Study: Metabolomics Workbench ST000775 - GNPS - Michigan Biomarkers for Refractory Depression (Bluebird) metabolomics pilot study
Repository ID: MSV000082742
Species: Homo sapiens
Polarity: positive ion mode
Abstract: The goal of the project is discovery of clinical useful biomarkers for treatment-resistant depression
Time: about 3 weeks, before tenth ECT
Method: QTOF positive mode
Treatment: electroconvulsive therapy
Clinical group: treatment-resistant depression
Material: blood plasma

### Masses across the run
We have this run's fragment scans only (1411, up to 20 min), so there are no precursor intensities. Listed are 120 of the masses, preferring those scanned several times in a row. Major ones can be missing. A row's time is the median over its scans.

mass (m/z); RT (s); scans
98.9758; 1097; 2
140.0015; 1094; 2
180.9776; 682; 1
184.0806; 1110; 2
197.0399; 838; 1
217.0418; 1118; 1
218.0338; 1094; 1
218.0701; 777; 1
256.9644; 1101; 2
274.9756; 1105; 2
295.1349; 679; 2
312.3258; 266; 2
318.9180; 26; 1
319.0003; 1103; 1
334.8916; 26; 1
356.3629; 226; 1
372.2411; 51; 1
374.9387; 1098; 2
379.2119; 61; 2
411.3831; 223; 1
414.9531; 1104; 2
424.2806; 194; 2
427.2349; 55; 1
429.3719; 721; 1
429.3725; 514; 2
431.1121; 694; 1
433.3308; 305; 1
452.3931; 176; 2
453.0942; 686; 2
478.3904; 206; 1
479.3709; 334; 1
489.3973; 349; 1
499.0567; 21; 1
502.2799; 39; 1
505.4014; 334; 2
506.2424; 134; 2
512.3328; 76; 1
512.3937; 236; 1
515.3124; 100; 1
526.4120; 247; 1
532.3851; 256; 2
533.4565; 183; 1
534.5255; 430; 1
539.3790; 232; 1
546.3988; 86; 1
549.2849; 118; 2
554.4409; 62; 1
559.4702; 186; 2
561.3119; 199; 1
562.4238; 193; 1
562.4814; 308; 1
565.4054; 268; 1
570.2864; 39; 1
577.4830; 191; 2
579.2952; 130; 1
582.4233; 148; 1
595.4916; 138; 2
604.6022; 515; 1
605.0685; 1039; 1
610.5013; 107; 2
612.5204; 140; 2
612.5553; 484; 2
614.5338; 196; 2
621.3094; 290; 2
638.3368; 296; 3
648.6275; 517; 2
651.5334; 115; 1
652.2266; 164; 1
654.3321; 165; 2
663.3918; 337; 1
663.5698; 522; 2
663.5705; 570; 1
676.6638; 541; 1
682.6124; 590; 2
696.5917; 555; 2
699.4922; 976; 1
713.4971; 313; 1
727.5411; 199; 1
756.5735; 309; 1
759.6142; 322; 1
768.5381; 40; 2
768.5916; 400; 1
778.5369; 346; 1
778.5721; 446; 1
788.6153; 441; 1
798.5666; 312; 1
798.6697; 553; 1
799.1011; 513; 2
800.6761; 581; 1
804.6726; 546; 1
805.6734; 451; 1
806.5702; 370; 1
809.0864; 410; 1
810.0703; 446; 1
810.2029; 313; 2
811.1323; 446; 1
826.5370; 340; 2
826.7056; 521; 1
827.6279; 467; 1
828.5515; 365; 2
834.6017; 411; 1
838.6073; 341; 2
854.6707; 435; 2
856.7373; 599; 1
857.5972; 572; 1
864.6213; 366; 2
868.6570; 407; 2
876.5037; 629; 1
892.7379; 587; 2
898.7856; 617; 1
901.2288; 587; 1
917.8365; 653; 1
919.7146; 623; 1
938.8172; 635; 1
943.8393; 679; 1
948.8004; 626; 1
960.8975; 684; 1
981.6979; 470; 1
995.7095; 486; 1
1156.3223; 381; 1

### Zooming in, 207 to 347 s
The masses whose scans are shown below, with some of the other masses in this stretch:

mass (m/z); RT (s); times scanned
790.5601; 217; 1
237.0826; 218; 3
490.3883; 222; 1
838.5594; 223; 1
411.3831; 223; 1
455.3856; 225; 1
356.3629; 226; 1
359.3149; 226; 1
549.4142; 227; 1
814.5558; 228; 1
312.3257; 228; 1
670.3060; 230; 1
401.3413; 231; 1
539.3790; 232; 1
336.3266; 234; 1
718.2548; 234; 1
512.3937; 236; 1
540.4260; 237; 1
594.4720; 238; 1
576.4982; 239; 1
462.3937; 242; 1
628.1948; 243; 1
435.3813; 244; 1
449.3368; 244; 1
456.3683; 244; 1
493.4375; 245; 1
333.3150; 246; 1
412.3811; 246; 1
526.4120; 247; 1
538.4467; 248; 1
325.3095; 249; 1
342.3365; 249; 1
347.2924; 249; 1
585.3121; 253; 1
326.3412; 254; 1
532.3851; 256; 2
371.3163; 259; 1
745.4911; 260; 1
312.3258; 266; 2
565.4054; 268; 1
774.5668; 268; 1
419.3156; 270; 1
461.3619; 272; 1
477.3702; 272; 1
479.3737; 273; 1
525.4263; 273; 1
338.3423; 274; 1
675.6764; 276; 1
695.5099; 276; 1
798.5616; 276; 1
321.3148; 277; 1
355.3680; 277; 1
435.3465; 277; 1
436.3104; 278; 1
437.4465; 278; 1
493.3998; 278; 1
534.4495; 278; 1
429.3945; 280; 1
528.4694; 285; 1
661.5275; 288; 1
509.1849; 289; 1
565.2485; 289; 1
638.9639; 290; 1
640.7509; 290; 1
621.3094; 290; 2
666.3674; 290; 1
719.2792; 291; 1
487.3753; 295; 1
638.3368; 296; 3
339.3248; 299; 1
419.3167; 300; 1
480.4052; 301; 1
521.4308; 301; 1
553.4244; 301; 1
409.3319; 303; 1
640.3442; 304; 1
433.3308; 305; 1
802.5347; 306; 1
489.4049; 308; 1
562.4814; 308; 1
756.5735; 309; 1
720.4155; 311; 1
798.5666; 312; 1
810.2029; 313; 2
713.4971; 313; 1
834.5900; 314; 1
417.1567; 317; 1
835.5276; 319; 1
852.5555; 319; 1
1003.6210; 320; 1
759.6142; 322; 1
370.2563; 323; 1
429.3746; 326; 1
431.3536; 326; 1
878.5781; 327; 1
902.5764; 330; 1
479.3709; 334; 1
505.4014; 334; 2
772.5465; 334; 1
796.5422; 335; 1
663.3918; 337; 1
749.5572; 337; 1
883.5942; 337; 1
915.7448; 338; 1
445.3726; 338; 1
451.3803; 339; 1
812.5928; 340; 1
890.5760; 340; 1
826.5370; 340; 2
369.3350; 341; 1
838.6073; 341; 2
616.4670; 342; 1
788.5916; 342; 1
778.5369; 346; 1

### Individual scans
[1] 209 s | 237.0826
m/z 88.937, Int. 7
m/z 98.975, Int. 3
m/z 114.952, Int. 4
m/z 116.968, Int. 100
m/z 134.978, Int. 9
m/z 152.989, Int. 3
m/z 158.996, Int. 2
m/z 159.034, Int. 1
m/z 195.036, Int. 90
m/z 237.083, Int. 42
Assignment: Reads as inorganic or metal-containing ion. Confidence 0.93.

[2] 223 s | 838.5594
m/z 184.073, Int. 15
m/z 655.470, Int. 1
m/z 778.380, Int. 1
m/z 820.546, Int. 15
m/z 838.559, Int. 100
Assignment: Ion C46H81NO10P+, likely [M+H]+ of C46H80NO10P; structure open. Confidence 0.78.
Peak assignments:
838.559 = C46H81NO10P+ (precursor)
820.546 = C46H79NO9P+ (loss of H2O)
184.073 = C5H15NO4P+

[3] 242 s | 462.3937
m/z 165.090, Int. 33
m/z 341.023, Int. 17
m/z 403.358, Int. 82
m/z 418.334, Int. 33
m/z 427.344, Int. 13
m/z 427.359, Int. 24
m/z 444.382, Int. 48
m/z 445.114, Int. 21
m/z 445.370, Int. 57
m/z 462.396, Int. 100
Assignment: The ion is C29H52NO3+. Confidence 0.98.
Peak assignments:
462.396 = C29H52NO3+ (precursor)
445.370 = C29H49O3+ (loss of NH3)
444.382 = C29H50NO2+ (loss of H2O)
427.359 = C29H47O2+ (loss of H2O + NH3)
418.334 = C26H44NO3+ (loss of C3H8)
403.358 = C27H47O2+ (loss of C2H5NO)

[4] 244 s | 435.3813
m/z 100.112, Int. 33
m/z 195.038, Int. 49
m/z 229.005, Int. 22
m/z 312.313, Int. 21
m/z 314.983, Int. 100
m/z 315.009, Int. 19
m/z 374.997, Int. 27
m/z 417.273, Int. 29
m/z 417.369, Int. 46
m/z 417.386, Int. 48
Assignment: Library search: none. No confident formula. Small ions: 100.112 C6H14N+.

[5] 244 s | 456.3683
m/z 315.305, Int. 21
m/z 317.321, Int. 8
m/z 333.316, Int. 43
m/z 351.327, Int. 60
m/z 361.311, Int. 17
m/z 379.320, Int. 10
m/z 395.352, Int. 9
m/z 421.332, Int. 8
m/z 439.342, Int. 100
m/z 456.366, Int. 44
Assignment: Ion C26H50NO5+, likely [M+NH4]+ of C26H46O5; structure open. Confidence 0.99.
Ranked candidates for C26H46O5 [M+NH4]+:
CCCCCCCCCCCCCCCCCC=C1CC(CO)(COC(C)=O)OC1=O: 0.46
none of these: 0.54
Peak assignments:
456.366 = C26H50NO5+ (precursor)
439.342 = C26H47O5+ (loss of NH3)
421.332 = C26H45O4+ (loss of H2O + NH3)
395.352 = C25H47O3+ (loss of CH3NO2)
379.320 = C24H43O3+ (loss of C2H7NO2)
361.311 = C24H41O2+
351.327 = C23H43O2+ (loss of C3H7NO3)
333.316 = C23H41O+ (loss of C3H9NO4)
317.321 = C23H41+ (loss of C3H9NO5)
315.305 = C23H39+

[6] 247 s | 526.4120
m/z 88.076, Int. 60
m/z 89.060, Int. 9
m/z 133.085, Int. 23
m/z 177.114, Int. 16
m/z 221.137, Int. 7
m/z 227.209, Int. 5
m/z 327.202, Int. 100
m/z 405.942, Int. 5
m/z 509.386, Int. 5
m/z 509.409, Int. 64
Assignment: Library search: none. No confident formula. Small ions: 89.060 C4H9O2+, 88.076 C4H10NO+.

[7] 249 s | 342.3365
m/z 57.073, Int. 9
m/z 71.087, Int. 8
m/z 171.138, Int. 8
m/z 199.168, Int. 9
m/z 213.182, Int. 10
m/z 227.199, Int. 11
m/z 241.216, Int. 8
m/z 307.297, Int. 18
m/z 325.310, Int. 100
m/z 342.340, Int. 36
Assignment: The ion is C21H44NO2+. Confidence 0.99.
Ranked candidates for C21H40O2 [M+NH4]+:
10-[(1R,2S)-2-octylcyclopropyl]decanoic acid, CCCCCCCCC1CC1CCCCCCCCCC(=O)O: 0.10
none of these: 0.90
Peak assignments:
342.340 = C21H44NO2+ (precursor)
325.310 = C21H41O2+ (loss of NH3)
241.216 = C15H29O2+ (loss of C6H15N)
171.138 = C10H19O2+ (loss of C11H25N)
71.087 = C5H11+

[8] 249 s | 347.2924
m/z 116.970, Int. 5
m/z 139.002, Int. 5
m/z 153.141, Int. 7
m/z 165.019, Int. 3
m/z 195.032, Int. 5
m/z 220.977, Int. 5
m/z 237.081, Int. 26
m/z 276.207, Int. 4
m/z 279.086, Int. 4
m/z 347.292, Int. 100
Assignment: The ion is C21H40NaO2+. This ion alone may not settle the call.

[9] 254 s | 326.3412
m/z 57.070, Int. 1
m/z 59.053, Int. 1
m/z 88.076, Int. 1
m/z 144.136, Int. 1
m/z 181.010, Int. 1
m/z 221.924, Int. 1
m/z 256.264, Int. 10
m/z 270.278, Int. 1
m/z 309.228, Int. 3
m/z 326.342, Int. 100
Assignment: Ion C21H44NO+, likely [M+H]+ of C21H43NO; structure open. Confidence 0.77.
Ranked candidates for C21H43NO [M+H]+:
N-(3-methylbutyl)hexadecanamide, CCCCCCCCCCCCCCCC(=O)NCCC(C)C: 0.26
amylamine-C16:0, CCCCCCCCCCCCCCCC(=O)NCCCCC: 0.07
N-butylheptadecanamide, CCCCCCCCCCCCCCCCC(=O)NCCCC: 0.05
none of these: 0.62
Peak assignments:
326.342 = C21H44NO+ (precursor)
256.264 = C16H34NO+ (loss of C5H10)
88.076 = C4H10NO+
57.070 = C4H9+

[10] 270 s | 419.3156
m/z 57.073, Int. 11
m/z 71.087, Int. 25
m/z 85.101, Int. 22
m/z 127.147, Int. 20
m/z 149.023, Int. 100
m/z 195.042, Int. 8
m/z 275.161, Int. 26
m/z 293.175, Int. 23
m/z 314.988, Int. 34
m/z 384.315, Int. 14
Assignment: Ion C26H43O4+, likely [M+H]+ of C26H42O4; structure open. Confidence 0.95.
Ranked candidates for C26H42O4 [M+H]+:
Diisononyl phthalate, CC(C)CCCCCCOC(=O)c1ccccc1C(=O)OCCCCCCC(C)C: 0.28
Bis(3,5,5-trimethylhexyl) phthalate, CC(CCOC(=O)c1ccccc1C(=O)OCCC(C)CC(C)(C)C)CC(C)(C)C: 0.09
bis(4,5,5-trimethylhexyl) benzene-1,2-dicarboxylate, CC(CCCOC(=O)c1ccccc1C(=O)OCCCC(C)C(C)(C)C)C(C)(C)C: 0.05
bis(4,6-dimethylheptyl) benzene-1,2-dicarboxylate, CC(C)CC(C)CCCOC(=O)c1ccccc1C(=O)OCCCC(C)CC(C)C: 0.04
none of these: 0.54
Peak assignments:
293.175 = C17H25O4+ (loss of C9H18)
149.023 = C8H5O3+
85.101 = C6H13+

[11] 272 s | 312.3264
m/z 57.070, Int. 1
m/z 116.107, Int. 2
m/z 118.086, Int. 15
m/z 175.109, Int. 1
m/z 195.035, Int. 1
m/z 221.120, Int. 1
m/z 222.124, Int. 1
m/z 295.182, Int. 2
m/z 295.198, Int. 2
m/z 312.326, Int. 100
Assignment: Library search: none. No confident formula. Small ions: 57.070 C4H9+.

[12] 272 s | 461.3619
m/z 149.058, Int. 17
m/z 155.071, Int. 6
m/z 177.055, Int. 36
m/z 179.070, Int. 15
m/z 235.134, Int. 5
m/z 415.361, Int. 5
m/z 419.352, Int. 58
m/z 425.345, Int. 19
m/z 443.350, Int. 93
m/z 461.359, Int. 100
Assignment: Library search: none. No confident formula. Losses from the precursor: C2H2O to 419.352. Small ions: 155.071 C8H11O3+.

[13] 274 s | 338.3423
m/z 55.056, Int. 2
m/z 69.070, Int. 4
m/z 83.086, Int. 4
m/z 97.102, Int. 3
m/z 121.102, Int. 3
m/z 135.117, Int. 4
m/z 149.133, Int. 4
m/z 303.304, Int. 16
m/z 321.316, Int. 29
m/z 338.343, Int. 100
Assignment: The ion is C22H44NO+. Confidence 1.00.
Peak assignments:
338.343 = C22H44NO+ (precursor)
321.316 = C22H41O+ (loss of NH3)
303.304 = C22H39+ (loss of H2O + NH3)
149.133 = C11H17+
135.117 = C10H15+
121.102 = C9H13+
97.102 = C7H13+
83.086 = C6H11+
69.070 = C5H9+

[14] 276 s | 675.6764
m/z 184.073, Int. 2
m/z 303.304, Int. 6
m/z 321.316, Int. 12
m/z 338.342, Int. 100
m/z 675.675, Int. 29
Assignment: The ion is C44H87N2O2+. Confidence 0.98. Likely class: Fatty Acyls.
Peak assignments:
675.675 = C44H87N2O2+ (precursor)
338.342 = C22H44NO+
321.316 = C22H41O+
303.304 = C22H39+

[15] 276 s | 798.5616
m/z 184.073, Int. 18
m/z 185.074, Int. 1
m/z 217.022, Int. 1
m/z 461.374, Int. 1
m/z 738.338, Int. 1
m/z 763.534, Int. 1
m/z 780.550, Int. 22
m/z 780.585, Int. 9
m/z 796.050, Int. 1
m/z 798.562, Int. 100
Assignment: Tentative composition C44H81NO9P+. This scan alone may not settle the call.

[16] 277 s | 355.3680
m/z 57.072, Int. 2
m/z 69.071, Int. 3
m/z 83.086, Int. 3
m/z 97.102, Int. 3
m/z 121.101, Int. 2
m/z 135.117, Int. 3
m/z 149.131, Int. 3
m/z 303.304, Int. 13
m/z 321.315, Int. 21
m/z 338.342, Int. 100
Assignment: Tentative composition C22H47N2O+. Confidence 0.81.
Peak assignments:
338.342 = C22H44NO+ (loss of NH3)

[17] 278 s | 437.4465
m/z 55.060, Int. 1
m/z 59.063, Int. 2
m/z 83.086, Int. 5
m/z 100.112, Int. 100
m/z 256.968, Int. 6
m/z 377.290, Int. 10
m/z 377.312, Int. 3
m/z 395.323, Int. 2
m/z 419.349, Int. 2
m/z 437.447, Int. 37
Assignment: Ion C28H57N2O+, likely [M+H]+ of C28H56N2O; structure open. Confidence 0.94.
Peak assignments:
437.447 = C28H57N2O+ (precursor)
100.112 = C6H14N+
83.086 = C6H11+

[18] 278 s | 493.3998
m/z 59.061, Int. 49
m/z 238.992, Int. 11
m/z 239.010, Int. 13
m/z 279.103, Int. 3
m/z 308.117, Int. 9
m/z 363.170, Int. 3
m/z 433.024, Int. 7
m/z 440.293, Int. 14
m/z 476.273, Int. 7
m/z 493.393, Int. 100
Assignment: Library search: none. Ranked ion formulas (unconfirmed): C29H53N2O4+ 0.17. Small ions: 59.061 C2H7N2+.

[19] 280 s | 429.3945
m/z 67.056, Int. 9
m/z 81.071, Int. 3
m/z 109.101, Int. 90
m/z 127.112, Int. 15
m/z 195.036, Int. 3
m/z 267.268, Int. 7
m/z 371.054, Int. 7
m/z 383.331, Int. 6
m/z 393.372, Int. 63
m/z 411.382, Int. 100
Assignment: Ion C26H53O4+, likely [M+H]+ of C26H52O4; structure open. Confidence 1.00. Likely class: Fatty Acyls.
Peak assignments:
411.382 = C26H51O3+ (loss of H2O)
393.372 = C26H49O2+ (loss of 2 H2O)
267.268 = C18H35O+ (loss of C8H18O3)
127.112 = C8H15O+
109.101 = C8H13+

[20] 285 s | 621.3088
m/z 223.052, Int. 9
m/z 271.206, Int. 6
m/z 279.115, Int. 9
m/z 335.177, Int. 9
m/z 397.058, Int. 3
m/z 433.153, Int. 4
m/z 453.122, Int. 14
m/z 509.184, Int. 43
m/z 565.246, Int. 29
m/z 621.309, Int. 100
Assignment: Ion C33H51O7P2+, likely [M+H]+ of C33H50O7P2; structure open. Confidence 0.95. Likely class: Benzene and substituted derivatives.
Peak assignments:
621.309 = C33H51O7P2+ (precursor)
565.246 = C29H43O7P2+ (loss of C4H8)
509.184 = C25H35O7P2+ (loss of C8H16)
453.122 = C21H27O7P2+ (loss of C12H24)
433.153 = C19H31O7P2+ (loss of C14H20)
279.115 = C15H20O3P+
271.206 = C19H27O+
223.052 = C11H12O3P+

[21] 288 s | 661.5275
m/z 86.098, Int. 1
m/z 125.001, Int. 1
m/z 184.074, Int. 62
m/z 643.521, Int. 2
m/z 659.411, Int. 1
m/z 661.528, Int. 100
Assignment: [M+H]+ of SM 31:1;O2, C36H73N2O6P (rule-based lipid annotation). Only the total of carbons and double bonds is known.
Peak assignments:
661.528 = C36H74N2O6P+ (precursor)
184.074 = C5H15NO4P+

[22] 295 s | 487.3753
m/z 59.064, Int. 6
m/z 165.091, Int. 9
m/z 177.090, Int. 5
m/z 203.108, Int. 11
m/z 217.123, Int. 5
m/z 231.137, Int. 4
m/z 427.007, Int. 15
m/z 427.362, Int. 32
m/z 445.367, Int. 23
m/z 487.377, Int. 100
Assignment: Tentative composition C31H51O4+. This scan alone may not settle the call. Confidence 0.85.
Peak assignments:
487.377 = C31H51O4+ (precursor)
445.367 = C29H49O3+ (loss of C2H2O)
231.137 = C15H19O2+
217.123 = C14H17O2+
203.108 = C13H15O2+
177.090 = C11H13O2+
165.091 = C10H13O2+

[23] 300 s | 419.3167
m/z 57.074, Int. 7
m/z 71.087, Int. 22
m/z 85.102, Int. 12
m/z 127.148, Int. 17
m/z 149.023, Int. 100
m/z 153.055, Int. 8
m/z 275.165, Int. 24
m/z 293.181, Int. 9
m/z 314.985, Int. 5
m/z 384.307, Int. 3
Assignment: Tentative: Bis(3,5,5-trimethylhexyl) phthalate (C26H42O4, [M+H]+), CC(CCOC(=O)c1ccccc1C(=O)OCCC(C)CC(C)(C)C)CC(C)(C)C, or a close isomer.
Peak assignments:
275.165 = C17H23O3+ (loss of C9H20O)
149.023 = C8H5O3+
127.148 = C9H19+
85.102 = C6H13+

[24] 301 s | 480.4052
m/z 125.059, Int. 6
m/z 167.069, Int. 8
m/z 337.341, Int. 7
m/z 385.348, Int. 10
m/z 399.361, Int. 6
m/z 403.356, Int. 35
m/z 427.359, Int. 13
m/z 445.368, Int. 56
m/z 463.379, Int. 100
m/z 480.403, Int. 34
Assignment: The ion is C29H54NO4+. Confidence 0.99.
Peak assignments:
480.403 = C29H54NO4+ (precursor)
463.379 = C29H51O4+ (loss of NH3)
445.368 = C29H49O3+ (loss of H2O + NH3)
427.359 = C29H47O2+ (loss of 2 H2O + NH3)
403.356 = C27H47O2+ (loss of C2H7NO2)
399.361 = C28H47O+
385.348 = C27H45O+
125.059 = C7H9O2+

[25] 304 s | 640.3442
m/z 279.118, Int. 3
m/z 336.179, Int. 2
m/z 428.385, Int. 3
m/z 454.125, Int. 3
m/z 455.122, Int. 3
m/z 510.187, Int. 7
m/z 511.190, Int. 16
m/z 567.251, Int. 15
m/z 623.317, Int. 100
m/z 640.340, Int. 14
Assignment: Formula only (level 4): C29H51N3O11, [M+Na]+.
Peak assignments:
640.340 = C29H51N3NaO11+ (precursor)
623.317 = C29H48N2NaO11+ (loss of NH3)
567.251 = C25H40N2NaO11+ (loss of C4H11N)
511.190 = C21H32N2NaO11+ (loss of C8H19N)

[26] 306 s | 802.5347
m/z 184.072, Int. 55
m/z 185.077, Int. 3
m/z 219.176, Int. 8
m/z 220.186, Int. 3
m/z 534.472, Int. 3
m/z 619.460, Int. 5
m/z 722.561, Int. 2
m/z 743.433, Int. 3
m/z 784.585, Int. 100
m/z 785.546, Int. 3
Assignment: Fragments are those of a phosphatidylcholine. Mass fits PC 38:8, C46H76NO8P, as [M+H]+. Sum composition; the individual chains are not resolved.
Peak assignments:
219.176 = C15H23O+

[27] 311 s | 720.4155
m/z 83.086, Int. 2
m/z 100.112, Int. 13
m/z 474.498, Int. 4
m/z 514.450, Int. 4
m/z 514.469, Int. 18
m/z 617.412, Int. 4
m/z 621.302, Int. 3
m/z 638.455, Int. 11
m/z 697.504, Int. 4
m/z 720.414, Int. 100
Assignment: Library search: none. No confident formula. Small ions: 100.112 C6H14N+, 83.086 C6H11+.

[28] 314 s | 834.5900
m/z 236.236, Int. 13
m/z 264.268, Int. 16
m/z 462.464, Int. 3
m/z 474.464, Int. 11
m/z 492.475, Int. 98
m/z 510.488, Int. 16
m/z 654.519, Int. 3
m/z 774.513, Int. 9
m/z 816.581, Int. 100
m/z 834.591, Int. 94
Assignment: Tentatively the lipid Hex2Cer 32:1;O2 (C44H83NO13, [M+H]+). Confidence 0.57.
Peak assignments:
834.591 = C44H84NO13+ (precursor)
816.581 = C44H82NO12+ (loss of H2O)
510.488 = C32H64NO3+
264.268 = C18H34N+

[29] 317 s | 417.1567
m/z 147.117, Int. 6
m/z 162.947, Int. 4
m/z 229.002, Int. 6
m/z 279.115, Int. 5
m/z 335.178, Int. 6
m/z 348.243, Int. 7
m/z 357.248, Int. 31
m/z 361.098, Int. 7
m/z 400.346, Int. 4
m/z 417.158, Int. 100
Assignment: Tentative composition C19H31O6P2+.

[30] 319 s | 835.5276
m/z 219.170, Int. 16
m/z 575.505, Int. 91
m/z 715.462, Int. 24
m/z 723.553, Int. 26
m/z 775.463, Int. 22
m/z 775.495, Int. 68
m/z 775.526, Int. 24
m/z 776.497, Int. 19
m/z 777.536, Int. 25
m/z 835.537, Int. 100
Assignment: Tentative composition C43H80O13P+. This ion alone may not settle the call.

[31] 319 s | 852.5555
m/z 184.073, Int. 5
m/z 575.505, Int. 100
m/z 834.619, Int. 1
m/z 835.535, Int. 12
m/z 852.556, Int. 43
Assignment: Ion C43H83NO13P+, likely [M+NH4]+ of C43H79O13P; structure open. Confidence 0.97. Likely class: Glycerophospholipids.
Peak assignments:
852.556 = C43H83NO13P+ (precursor)
835.535 = C43H80O13P+ (loss of NH3)
575.505 = C37H67O4+
184.073 = C5H15NO4P+

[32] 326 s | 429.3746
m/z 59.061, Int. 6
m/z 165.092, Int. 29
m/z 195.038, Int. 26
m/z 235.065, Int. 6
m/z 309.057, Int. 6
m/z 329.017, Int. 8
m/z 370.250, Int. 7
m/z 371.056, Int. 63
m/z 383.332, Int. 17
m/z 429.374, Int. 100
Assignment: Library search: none. No confident formula. Losses from the precursor: C2H6O to 383.332. Small ions: 165.092 C10H13O2+.

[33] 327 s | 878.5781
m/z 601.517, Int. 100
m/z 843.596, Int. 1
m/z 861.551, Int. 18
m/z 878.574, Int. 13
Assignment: Ion C45H85NO13P+, likely [M+NH4]+ of C45H81O13P; structure open. Confidence 0.99.
Peak assignments:
878.574 = C45H85NO13P+ (precursor)
861.551 = C45H82O13P+ (loss of NH3)
601.517 = C39H69O4+

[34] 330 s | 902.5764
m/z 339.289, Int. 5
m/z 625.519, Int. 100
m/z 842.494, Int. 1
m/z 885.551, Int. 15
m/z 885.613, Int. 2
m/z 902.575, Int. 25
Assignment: [M+NH4]+ of PI 38:5, C47H81O13P (rule-based lipid annotation).
Peak assignments:
902.575 = C47H85NO13P+ (precursor)
885.551 = C47H82O13P+ (loss of NH3)
339.289 = C21H39O3+

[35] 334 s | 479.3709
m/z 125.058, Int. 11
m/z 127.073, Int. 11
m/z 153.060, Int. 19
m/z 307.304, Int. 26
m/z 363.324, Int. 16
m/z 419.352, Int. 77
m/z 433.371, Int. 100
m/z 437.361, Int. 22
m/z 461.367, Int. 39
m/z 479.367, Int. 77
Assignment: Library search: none. No confident formula. Losses from the precursor: C2H2O to 437.361, C2H4O2 to 419.352.

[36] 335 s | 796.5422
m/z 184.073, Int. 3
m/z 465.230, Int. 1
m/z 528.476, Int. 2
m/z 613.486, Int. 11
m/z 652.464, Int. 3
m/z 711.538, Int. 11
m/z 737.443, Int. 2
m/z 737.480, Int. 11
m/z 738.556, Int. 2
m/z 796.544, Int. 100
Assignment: The ion is C42H80NNaO9P+.

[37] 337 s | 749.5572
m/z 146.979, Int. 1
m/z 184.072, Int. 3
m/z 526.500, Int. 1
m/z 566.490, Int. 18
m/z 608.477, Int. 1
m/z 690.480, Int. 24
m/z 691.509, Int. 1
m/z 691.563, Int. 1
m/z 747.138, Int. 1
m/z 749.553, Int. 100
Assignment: The ion is C41H79N2NaO6P+.

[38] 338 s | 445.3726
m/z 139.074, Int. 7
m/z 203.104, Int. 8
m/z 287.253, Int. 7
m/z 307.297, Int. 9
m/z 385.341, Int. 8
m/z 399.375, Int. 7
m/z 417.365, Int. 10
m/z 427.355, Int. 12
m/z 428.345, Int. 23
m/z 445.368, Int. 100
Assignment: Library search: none. No confident formula. Losses from the precursor: NH3 to 428.345.

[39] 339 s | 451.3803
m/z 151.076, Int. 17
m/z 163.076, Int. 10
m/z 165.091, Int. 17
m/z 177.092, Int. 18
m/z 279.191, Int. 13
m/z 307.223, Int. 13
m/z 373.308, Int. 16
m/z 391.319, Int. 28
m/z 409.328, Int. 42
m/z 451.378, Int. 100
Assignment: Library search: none. No confident formula.

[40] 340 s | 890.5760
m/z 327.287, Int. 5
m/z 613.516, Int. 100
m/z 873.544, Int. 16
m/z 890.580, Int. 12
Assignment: Tentative composition C46H85NO13P+. This ion alone may not settle the call.

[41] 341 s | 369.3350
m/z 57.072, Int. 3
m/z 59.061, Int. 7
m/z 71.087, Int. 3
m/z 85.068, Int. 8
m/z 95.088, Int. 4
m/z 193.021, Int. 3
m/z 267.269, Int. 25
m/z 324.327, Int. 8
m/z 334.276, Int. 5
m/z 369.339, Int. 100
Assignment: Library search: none. No confident formula. Small ions: 71.087 C5H11+.

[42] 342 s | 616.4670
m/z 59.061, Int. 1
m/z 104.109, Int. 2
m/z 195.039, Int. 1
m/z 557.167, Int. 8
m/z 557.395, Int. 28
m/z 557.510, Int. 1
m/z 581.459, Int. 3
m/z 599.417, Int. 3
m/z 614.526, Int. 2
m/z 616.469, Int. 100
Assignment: Likely the lipid LPC O-24:0 (C32H68NO6P, [M+Na]+). Confidence 0.71.
Peak assignments:
616.469 = C32H68NNaO6P+ (precursor)
557.395 = C29H59NaO6P+ (loss of C3H9N)

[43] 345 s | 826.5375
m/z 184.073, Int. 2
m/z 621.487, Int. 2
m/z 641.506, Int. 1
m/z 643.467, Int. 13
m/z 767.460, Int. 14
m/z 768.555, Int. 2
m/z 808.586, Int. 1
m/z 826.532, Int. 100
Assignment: Ion C46H78NNaO8P+, likely [M+Na]+ of C46H78NO8P; structure open. Confidence 0.99.
Peak assignments:
826.532 = C46H78NNaO8P+ (precursor)
767.460 = C43H69NaO8P+ (loss of C3H9N)

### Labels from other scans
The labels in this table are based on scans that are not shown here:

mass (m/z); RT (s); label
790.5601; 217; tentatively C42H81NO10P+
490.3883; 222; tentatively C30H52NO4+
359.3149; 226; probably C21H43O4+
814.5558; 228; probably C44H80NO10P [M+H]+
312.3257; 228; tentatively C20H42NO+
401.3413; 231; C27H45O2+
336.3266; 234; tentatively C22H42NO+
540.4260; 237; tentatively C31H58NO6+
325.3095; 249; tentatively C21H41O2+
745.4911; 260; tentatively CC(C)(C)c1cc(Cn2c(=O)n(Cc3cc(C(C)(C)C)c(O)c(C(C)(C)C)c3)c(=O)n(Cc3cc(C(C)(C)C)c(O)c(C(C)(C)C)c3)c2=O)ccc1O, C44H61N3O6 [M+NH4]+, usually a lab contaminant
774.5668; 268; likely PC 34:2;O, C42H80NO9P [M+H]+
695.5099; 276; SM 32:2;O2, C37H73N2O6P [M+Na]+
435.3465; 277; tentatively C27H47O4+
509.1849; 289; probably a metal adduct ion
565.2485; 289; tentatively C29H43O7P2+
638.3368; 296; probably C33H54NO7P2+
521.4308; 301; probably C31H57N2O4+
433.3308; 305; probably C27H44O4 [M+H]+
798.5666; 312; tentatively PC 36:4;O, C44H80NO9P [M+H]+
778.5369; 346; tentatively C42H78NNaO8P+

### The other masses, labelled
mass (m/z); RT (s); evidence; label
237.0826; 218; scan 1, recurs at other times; probably an inorganic or metal-containing ion (perhaps background, or a peak's tail)
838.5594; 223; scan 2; probably C46H80NO10P [M+H]+
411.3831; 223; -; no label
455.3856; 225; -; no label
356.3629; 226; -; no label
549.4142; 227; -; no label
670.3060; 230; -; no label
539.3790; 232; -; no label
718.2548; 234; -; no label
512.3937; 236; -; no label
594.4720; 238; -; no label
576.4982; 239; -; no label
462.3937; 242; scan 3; C29H52NO3+
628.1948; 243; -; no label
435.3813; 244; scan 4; no label
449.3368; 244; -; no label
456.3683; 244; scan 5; probably C26H46O5 [M+NH4]+
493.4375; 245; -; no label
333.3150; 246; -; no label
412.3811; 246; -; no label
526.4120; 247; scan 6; no label
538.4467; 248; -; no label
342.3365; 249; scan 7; C21H44NO2+
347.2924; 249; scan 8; probably C21H40NaO2+
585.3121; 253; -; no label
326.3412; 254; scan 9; probably C21H43NO [M+H]+
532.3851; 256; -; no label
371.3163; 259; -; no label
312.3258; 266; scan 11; no label
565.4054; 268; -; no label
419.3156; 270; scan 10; probably C26H42O4 [M+H]+
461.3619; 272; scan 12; no label
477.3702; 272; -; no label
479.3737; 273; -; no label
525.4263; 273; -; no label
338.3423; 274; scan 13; C22H44NO+
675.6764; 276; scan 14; C44H87N2O2+
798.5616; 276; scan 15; tentatively C44H81NO9P+
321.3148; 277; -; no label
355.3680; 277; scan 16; tentatively C22H47N2O+
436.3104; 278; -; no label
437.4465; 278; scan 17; probably C28H56N2O [M+H]+
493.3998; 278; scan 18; no label
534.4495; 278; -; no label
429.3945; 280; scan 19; probably C26H52O4 [M+H]+
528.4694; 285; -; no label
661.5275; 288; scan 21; SM 31:1;O2, C36H73N2O6P [M+H]+
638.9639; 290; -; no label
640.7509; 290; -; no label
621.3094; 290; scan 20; probably C33H50O7P2 [M+H]+
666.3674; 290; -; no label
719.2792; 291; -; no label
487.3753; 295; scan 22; tentatively C31H51O4+
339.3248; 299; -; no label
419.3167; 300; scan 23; tentatively Bis(3,5,5-trimethylhexyl) phthalate or an isomer, C26H42O4 [M+H]+, usually a lab contaminant
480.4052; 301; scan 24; C29H54NO4+
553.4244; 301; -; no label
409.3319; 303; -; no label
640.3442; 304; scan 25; probably C29H51N3O11 [M+Na]+
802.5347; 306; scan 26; PC 38:8, C46H76NO8P [M+H]+
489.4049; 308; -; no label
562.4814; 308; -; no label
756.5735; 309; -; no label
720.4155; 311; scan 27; no label
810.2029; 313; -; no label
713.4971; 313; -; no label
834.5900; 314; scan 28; tentatively Hex2Cer 32:1;O2, C44H83NO13 [M+H]+
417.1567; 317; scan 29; tentatively C19H31O6P2+
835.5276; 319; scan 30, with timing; probably [M+H]+ of the molecule that gives 852.5555 (C43H79O13P)
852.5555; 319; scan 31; probably C43H79O13P [M+NH4]+
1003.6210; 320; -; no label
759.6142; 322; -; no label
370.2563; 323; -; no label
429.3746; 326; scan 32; no label
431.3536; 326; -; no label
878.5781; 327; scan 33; probably C45H81O13P [M+NH4]+
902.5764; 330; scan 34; PI 38:5, C47H81O13P [M+NH4]+
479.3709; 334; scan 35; no label
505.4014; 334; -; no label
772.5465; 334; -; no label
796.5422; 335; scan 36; probably C42H80NNaO9P+
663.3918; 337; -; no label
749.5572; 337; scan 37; probably C41H79N2NaO6P+
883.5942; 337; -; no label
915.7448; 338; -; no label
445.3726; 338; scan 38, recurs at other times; no label (perhaps background, or a peak's tail)
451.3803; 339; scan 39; no label
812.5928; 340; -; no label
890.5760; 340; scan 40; tentatively C46H85NO13P+
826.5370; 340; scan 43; probably C46H78NO8P [M+Na]+
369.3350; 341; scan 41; no label
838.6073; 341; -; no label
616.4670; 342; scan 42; likely LPC O-24:0, C32H68NO6P [M+Na]+
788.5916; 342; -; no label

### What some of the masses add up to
- At 319 s, 2 masses probably come from one molecule, C43H79O13P: 852.5555 [M+NH4]+ and 835.5276 [M+H]+.